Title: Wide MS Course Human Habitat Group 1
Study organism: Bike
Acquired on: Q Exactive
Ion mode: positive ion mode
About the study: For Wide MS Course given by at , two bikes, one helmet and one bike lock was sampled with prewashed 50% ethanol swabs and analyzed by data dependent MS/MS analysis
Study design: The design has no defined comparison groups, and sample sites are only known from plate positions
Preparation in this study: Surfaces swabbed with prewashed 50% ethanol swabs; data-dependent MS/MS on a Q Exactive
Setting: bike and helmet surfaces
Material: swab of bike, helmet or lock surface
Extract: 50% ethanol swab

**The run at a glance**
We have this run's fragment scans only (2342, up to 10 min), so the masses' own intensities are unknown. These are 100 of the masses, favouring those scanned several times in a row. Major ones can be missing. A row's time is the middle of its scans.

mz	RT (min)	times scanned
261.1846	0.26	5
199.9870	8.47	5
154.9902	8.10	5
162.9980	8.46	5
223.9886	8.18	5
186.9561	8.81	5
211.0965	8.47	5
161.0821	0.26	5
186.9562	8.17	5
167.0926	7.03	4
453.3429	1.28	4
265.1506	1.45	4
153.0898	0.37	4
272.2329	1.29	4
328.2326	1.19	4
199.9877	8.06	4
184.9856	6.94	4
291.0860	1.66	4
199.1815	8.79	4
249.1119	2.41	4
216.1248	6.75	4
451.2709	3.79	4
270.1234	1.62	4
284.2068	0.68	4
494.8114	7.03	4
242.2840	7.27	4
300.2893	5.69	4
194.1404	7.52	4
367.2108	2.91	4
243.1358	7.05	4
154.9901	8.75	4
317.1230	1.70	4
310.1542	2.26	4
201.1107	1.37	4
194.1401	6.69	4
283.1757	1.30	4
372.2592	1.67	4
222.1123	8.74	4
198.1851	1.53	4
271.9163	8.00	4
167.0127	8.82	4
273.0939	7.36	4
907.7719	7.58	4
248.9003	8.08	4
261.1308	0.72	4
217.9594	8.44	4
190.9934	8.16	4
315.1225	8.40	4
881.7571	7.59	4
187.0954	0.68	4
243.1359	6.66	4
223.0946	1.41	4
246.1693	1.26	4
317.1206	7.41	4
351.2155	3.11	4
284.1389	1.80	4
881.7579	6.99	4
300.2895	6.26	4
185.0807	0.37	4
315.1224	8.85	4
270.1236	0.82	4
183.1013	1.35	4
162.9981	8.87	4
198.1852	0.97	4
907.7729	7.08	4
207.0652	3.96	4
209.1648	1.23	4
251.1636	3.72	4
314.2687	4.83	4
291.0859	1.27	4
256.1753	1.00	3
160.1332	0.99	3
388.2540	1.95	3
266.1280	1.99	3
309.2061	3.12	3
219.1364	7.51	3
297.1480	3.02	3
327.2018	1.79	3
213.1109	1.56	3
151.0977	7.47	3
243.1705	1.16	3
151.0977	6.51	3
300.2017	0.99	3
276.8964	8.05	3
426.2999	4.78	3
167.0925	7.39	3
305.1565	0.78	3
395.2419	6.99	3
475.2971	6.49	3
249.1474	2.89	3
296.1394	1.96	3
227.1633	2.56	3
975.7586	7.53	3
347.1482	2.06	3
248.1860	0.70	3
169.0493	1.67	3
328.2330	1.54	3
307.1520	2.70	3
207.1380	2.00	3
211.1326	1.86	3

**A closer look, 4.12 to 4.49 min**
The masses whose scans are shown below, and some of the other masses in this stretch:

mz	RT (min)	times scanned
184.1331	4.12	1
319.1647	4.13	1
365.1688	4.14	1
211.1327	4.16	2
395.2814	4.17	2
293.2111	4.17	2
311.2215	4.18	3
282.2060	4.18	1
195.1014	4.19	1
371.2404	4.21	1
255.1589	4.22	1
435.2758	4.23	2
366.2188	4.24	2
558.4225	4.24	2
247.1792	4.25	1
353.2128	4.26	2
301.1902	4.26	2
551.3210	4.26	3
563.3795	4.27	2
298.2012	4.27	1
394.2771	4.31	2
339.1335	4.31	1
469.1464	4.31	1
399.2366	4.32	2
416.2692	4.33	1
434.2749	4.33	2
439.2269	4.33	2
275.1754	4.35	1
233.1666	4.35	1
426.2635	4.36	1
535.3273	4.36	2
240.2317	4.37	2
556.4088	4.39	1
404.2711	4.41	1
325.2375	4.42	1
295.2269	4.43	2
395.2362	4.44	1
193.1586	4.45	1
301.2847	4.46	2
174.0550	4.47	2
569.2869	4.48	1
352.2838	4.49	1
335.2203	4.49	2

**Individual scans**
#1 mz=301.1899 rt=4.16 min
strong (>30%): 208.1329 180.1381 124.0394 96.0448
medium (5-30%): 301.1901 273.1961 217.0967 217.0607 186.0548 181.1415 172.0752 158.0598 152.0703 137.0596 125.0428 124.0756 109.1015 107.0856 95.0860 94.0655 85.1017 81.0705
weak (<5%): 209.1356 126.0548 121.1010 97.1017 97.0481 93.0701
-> Low-mass fragments fit 124.0756 C7H10NO+, 124.0394 C6H6NO2+, 109.1015 C8H13+, 107.0856 C8H11+, 96.0448 C5H6NO+, 95.0860 C7H11+, 94.0655 C6H8N+, 85.1017 C6H13+, 81.0705 C6H9+. Candidate ion formulas, none certain: C18H25N2O2+ 0.21. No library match.

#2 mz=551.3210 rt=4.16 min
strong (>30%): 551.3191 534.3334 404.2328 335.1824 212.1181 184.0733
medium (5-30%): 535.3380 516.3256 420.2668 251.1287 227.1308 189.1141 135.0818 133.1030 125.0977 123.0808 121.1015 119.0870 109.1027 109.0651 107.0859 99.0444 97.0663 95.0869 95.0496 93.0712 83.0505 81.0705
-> Low-mass fragments fit 123.0808 C8H11O+, 109.0651 C7H9O+, 107.0859 C8H11+, 99.0444 C5H7O2+, 95.0496 C6H7O+, 81.0705 C6H9+. No formula scored well. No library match.

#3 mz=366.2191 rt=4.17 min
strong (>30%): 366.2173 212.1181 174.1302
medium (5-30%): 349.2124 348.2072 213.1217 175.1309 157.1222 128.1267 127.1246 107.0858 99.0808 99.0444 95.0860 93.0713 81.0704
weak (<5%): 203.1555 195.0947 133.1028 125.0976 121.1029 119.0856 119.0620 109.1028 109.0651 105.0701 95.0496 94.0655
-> Tentative composition C22H28N3O2+. Confidence 0.64.
Peak assignments: 81.0704 C6H9+ | 94.0655 C6H8N+ | 95.0496 C6H7O+ | 95.0860 C7H11+ | 99.0444 C5H7O2+ | 99.0808 C6H11O+ | 105.0701 C8H9+ | 107.0858 C8H11+ | 109.0651 C7H9O+ | 119.0856 C9H11+ | 157.1222 C9H17O2+ | 212.1181 C13H14N3+ loss of C9H14O2 | 348.2072 C22H26N3O+ loss of H2O | 366.2173 C22H28N3O2+ (precursor)

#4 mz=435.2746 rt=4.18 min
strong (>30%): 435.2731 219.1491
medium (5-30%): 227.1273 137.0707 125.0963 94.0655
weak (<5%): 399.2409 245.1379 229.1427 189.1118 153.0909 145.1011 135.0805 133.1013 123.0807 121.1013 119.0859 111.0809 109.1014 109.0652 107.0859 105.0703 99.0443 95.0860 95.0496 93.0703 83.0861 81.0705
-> Tentative composition C25H39O6+. The call may need more than this one scan.

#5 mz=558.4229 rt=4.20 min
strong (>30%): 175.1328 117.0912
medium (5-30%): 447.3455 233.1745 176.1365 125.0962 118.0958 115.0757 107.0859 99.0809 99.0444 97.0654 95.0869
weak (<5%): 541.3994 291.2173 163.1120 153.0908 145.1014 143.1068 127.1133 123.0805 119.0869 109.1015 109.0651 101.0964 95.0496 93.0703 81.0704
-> Likely PPG (9), CC(O)COC(C)COC(C)COC(C)COC(C)COC(C)COC(C)COC(C)COC(C)CO (C27H56O10, [M+NH4]+). Confidence 0.82.
Peak assignments: 81.0704 C6H9+ | 93.0703 C7H9+ | 95.0496 C6H7O+ | 97.0654 C6H9O+ | 99.0444 C5H7O2+ | 99.0809 C6H11O+ | 101.0964 C6H13O+ | 107.0859 C8H11+ | 109.0651 C7H9O+ | 109.1015 C8H13+ | 115.0757 C6H11O2+ | 117.0912 C6H13O2+ | 123.0805 C8H11O+ | 125.0962 C8H13O+ | 175.1328 C9H19O3+ | 233.1745 C12H25O4+
Structure candidates for C27H56O10 [M+NH4]+, most likely first: 82% PPG (9), CC(O)COC(C)COC(C)COC(C)COC(C)COC(C)COC(C)COC(C)COC(C)CO | 18% not listed

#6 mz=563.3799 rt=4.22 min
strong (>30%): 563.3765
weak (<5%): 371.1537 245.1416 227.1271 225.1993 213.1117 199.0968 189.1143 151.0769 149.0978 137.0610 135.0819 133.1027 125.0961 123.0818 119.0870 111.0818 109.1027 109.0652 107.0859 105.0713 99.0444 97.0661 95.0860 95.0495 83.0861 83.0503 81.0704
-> Appears at about the same time as scan 5, and together they fit one molecule, C27H56O10, as [M+NH4]+ there and [M+Na]+ here. Without that clue: Low-mass fragments fit 125.0961 C8H13O+, 109.0652 C7H9O+, 107.0859 C8H11+, 99.0444 C5H7O2+, 95.0860 C7H11+, 95.0495 C6H7O+, 83.0861 C6H11+, 81.0704 C6H9+. No formula scored well. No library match.

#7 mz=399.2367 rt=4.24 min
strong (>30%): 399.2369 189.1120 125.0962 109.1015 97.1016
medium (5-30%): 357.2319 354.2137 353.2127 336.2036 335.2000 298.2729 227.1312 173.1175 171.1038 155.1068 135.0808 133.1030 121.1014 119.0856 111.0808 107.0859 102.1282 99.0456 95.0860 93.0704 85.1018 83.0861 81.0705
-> Likely formula C21H34O7 ([M+H]+, ion C21H35O7+). Confidence 0.70.
Peak assignments: 81.0705 C6H9+ | 83.0861 C6H11+ | 85.1018 C6H13+ | 93.0704 C7H9+ | 95.0860 C7H11+ | 97.1016 C7H13+ | 107.0859 C8H11+ | 109.1015 C8H13+ | 111.0808 C7H11O+ | 119.0856 C9H11+ | 125.0962 C8H13O+ | 135.0808 C9H11O+ | 155.1068 C9H15O2+ | 173.1175 C9H17O3+ | 189.1120 C9H17O4+ | 399.2369 C21H35O7+ (precursor)

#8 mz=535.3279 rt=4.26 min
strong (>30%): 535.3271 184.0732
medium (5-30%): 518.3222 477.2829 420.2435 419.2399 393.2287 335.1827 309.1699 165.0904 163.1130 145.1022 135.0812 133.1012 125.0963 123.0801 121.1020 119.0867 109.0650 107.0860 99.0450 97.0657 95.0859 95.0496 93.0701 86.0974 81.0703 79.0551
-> Low-mass fragments fit 135.0812 C9H11O+, 133.1012 C10H13+, 125.0963 C8H13O+, 109.0650 C7H9O+, 107.0860 C8H11+, 95.0859 C7H11+, 95.0496 C6H7O+, 93.0701 C7H9+, 81.0703 C6H9+. No formula scored well. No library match.

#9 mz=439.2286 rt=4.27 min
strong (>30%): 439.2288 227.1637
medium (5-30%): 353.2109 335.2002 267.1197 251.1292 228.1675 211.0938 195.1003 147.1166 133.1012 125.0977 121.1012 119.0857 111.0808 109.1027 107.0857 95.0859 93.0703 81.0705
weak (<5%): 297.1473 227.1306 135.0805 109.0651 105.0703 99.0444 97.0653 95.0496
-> Low-mass fragments fit 147.1166 C11H15+, 135.0805 C9H11O+, 133.1012 C10H13+, 119.0857 C9H11+, 111.0808 C7H11O+, 109.0651 C7H9O+, 107.0857 C8H11+, 105.0703 C8H9+, 99.0444 C5H7O2+, 97.0653 C6H9O+, 95.0859 C7H11+, 95.0496 C6H7O+, 93.0703 C7H9+, 81.0705 C6H9+. No formula scored well. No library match.

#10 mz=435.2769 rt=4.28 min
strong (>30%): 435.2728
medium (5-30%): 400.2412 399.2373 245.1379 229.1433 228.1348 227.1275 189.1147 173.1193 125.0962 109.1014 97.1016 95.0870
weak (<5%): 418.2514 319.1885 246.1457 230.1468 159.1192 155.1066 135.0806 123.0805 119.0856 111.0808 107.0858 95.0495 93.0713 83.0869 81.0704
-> Tentative composition C21H40NO8+. What was isolated is the M+1 isotope of that ion. Confidence 0.85.

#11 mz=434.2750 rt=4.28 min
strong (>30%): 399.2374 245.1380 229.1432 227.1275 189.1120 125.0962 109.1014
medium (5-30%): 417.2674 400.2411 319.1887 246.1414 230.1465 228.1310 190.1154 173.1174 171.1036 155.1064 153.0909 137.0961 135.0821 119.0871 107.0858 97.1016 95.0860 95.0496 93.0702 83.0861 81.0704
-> Likely formula C21H36O8 ([M+NH4]+, ion C21H40NO8+). Confidence 0.99.
Peak assignments: 81.0704 C6H9+ | 83.0861 C6H11+ | 93.0702 C7H9+ | 95.0496 C6H7O+ | 95.0860 C7H11+ | 97.1016 C7H13+ | 107.0858 C8H11+ | 109.1014 C8H13+ | 125.0962 C8H13O+ | 137.0961 C9H13O+ | 153.0909 C9H13O2+ | 155.1064 C9H15O2+ | 171.1036 C12H13N+• | 173.1174 C9H17O3+ | 189.1120 C9H17O4+ | 227.1275 C12H19O4+ | 229.1432 C12H21O4+ | 245.1380 C12H21O5+ loss of C9H19NO3 | 399.2374 C21H35O7+ loss of H2O + NH3

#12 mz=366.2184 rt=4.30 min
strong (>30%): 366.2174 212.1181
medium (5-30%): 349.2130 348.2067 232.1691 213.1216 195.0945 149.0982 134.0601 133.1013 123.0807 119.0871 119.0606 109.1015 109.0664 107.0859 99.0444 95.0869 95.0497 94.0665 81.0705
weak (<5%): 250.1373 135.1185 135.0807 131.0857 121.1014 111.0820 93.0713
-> Tentative composition C22H28N3O2+. Confidence 0.64.
Peak assignments: 81.0705 C6H9+ | 95.0497 C6H7O+ | 99.0444 C5H7O2+ | 107.0859 C8H11+ | 109.1015 C8H13+ | 119.0606 C7H7N2+ | 123.0807 C8H11O+ | 131.0857 C10H11+ | 133.1013 C10H13+ | 134.0601 C8H8NO+ | 135.0807 C9H11O+ | 212.1181 C13H14N3+ loss of C9H14O2 | 232.1691 C15H22NO+ loss of C7H6N2O | 348.2067 C22H26N3O+ loss of H2O | 366.2174 C22H28N3O2+ (precursor)

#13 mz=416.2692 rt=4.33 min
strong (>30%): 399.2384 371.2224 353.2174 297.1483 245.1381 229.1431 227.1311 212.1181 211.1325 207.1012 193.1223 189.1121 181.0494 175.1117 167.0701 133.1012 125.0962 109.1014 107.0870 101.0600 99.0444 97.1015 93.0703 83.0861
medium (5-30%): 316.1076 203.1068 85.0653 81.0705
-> Low-mass fragments fit 133.1012 C10H13+, 125.0962 C8H13O+, 109.1014 C8H13+, 101.0600 C5H9O2+, 99.0444 C5H7O2+, 97.1015 C7H13+, 93.0703 C7H9+, 85.0653 C5H9O+, 83.0861 C6H11+, 81.0705 C6H9+. No formula scored well. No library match.

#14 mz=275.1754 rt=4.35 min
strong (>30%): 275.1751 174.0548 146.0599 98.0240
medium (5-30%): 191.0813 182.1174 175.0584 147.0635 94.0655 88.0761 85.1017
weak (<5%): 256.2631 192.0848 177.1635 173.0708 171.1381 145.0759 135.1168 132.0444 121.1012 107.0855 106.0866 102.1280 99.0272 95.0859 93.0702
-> Likely formula C16H22N2O2 ([M+H]+, ion C16H23N2O2+). Confidence 0.75.
Peak assignments: 85.1017 C6H13+ loss of C10H10N2O2 | 88.0761 C4H10NO+ loss of C12H13NO | 94.0655 C6H8N+ loss of C10H15NO2 | 98.0240 C4H4NO2+ loss of C12H19N | 106.0866 C4H12NO2+ loss of C12H11N | 132.0444 C8H6NO+ loss of C8H17NO | 145.0759 C9H9N2+ loss of C7H14O2 | 146.0599 C9H8NO+ loss of C7H15NO | 171.1381 C10H19O2+ loss of C6H4N2 | 174.0548 C10H8NO2+ loss of C6H15N | 182.1174 C10H16NO2+ loss of C6H7N | 191.0813 C10H11N2O2+ loss of C6H12 | 275.1751 C16H23N2O2+ (precursor)

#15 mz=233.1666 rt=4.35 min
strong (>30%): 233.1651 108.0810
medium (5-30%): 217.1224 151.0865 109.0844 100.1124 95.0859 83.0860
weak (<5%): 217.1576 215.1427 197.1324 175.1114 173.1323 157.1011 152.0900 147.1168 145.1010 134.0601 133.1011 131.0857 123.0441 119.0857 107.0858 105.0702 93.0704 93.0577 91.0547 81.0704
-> Likely formula C14H20N2O ([M+H]+, ion C14H21N2O+). Confidence 0.88.
Peak assignments: 81.0704 C6H9+ loss of C8H12N2O | 83.0860 C6H11+ loss of C8H10N2O | 93.0704 C7H9+ loss of C7H12N2O | 95.0859 C7H11+ loss of C7H10N2O | 100.1124 C6H14N+ loss of C8H7NO | 105.0702 C8H9+ loss of C6H12N2O | 107.0858 C8H11+ loss of C6H10N2O | 108.0810 C7H10N+ loss of C7H11NO | 119.0857 C9H11+ loss of C5H10N2O | 131.0857 C10H11+ loss of C4H10N2O | 133.1011 C10H13+ loss of C4H8N2O | 134.0601 C8H8NO+ loss of C6H13N | 147.1168 C11H15+ loss of C3H6N2O | 151.0865 C8H11N2O+ loss of C6H10 | 157.1011 C12H13+ loss of C2H8N2O | 173.1323 C13H17+ loss of CH4N2O | 175.1114 C12H15O+ loss of C2H6N2 | 233.1651 C14H21N2O+ (precursor)

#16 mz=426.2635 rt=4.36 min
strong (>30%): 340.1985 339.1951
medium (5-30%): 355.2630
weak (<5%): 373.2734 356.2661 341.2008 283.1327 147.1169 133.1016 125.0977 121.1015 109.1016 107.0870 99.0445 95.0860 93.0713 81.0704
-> Tentative composition C26H36NO4+. Confidence 0.81.
Peak assignments: 339.1951 C22H27O3+ loss of C4H9NO | 355.2630 C24H35O2+ loss of C2HNO2

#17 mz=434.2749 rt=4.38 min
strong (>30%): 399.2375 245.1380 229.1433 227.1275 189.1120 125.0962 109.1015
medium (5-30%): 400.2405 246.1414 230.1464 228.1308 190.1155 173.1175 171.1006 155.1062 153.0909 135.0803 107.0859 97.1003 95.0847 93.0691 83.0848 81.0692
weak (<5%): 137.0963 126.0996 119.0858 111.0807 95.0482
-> Likely formula C21H36O8 ([M+NH4]+, ion C21H40NO8+). Confidence 0.99.
Peak assignments: 81.0692 C6H9+ | 83.0848 C6H11+ | 93.0691 C7H9+ | 95.0847 C7H11+ | 97.1003 C7H13+ | 107.0859 C8H11+ | 109.1015 C8H13+ | 111.0807 C7H11O+ | 119.0858 C9H11+ | 125.0962 C8H13O+ | 135.0803 C9H11O+ | 137.0963 C9H13O+ | 153.0909 C9H13O2+ | 155.1062 C9H15O2+ | 173.1175 C9H17O3+ | 189.1120 C9H17O4+ | 227.1275 C12H19O4+ | 229.1433 C12H21O4+ | 245.1380 C12H21O5+ loss of C9H19NO3 | 399.2375 C21H35O7+ loss of H2O + NH3

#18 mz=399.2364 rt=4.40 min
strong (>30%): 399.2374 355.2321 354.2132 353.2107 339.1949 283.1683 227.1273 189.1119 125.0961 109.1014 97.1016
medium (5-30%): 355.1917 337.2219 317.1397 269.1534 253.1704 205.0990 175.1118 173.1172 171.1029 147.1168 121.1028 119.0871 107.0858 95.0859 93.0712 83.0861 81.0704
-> Comes out with scan 11, and together they fit one molecule, C21H36O8, as [M+NH4]+ there and [M+H-H2O]+ here. That would make the ion C21H35O7+.
Peak assignments: 81.0704 C6H9+ | 83.0861 C6H11+ | 95.0859 C7H11+ | 97.1016 C7H13+ | 107.0858 C8H11+ | 109.1014 C8H13+ | 125.0961 C8H13O+ | 147.1168 C11H15+ | 173.1172 C9H17O3+ | 175.1118 C12H15O+ | 189.1119 C9H17O4+ | 227.1273 C12H19O4+ loss of C9H16O3 | 269.1534 C18H21O2+ | 283.1683 C19H23O2+ | 399.2374 C21H35O7+ (precursor)

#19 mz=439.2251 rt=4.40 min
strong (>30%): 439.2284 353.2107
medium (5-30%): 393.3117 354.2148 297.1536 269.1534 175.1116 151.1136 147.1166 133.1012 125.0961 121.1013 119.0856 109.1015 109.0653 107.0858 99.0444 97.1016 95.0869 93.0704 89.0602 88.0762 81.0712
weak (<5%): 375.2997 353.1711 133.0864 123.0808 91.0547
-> Low-mass fragments fit 147.1166 C11H15+, 133.1012 C10H13+, 125.0961 C8H13O+, 119.0856 C9H11+, 109.1015 C8H13+, 109.0653 C7H9O+, 107.0858 C8H11+, 99.0444 C5H7O2+, 97.1016 C7H13+, 93.0704 C7H9+, 89.0602 C4H9O2+, 88.0762 C4H10NO+. Candidate ion formulas, none certain: C22H35N2O5S+ 0.34. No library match.

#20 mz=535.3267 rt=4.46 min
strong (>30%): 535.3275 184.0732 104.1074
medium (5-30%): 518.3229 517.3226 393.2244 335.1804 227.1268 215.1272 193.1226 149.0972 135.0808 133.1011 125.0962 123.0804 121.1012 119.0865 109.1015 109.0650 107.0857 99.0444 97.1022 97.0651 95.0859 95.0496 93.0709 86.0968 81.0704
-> Low-mass fragments fit 135.0808 C9H11O+, 133.1011 C10H13+, 125.0962 C8H13O+, 123.0804 C8H11O+, 109.1015 C8H13+, 109.0650 C7H9O+, 107.0857 C8H11+, 104.1074 C5H14NO+, 99.0444 C5H7O2+, 97.0651 C6H9O+, 95.0859 C7H11+, 95.0496 C6H7O+, 86.0968 C5H12N+, 81.0704 C6H9+. Possible markers: 104.1074 (choline). No formula scored well. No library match.

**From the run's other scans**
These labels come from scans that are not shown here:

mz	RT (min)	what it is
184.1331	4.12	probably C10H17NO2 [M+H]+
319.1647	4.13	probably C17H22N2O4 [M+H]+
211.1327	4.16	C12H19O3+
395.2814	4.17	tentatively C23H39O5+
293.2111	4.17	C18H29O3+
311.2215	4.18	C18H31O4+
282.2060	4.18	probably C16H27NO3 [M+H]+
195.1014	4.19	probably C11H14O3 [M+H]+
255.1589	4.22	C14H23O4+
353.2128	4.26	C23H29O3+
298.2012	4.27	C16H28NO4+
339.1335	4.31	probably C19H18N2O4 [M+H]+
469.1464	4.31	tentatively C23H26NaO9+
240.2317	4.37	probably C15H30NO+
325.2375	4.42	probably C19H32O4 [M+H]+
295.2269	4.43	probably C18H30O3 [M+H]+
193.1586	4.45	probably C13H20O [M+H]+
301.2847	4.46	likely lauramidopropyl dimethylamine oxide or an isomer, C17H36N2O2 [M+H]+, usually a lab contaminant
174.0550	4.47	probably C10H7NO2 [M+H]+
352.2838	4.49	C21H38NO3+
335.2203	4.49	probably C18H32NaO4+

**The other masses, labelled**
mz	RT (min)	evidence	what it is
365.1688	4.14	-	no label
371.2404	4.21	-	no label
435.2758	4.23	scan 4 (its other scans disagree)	tentatively C25H39O6+
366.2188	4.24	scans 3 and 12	tentatively C22H28N3O2+
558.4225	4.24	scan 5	likely PPG (9), C27H56O10 [M+NH4]+, usually a lab contaminant
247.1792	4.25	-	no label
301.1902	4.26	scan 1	no label
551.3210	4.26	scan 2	no label
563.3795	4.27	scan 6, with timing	probably [M+Na]+ of the molecule that gives 558.4225 (likely PPG (9)), usually a lab contaminant
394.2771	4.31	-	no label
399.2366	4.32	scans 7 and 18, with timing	probably [M+H-H2O]+ of the molecule that gives 434.2749 (C21H36O8)
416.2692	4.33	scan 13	no label
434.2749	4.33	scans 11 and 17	probably C21H36O8 [M+NH4]+
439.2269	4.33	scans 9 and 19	no label
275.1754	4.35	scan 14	probably C16H22N2O2 [M+H]+
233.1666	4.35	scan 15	probably C14H20N2O [M+H]+
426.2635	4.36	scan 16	tentatively C26H36NO4+
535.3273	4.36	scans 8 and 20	no label
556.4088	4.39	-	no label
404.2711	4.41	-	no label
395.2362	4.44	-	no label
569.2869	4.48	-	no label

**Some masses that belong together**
- At 4.24 min, 2 masses probably come from one molecule, likely PPG (9) (C27H56O10), usually a lab contaminant: 558.4225 [M+NH4]+ and 563.3795 [M+Na]+.
- At 4.33 min, 2 masses probably come from one molecule, C21H36O8: 434.2749 [M+NH4]+ and 399.2366 [M+H-H2O]+.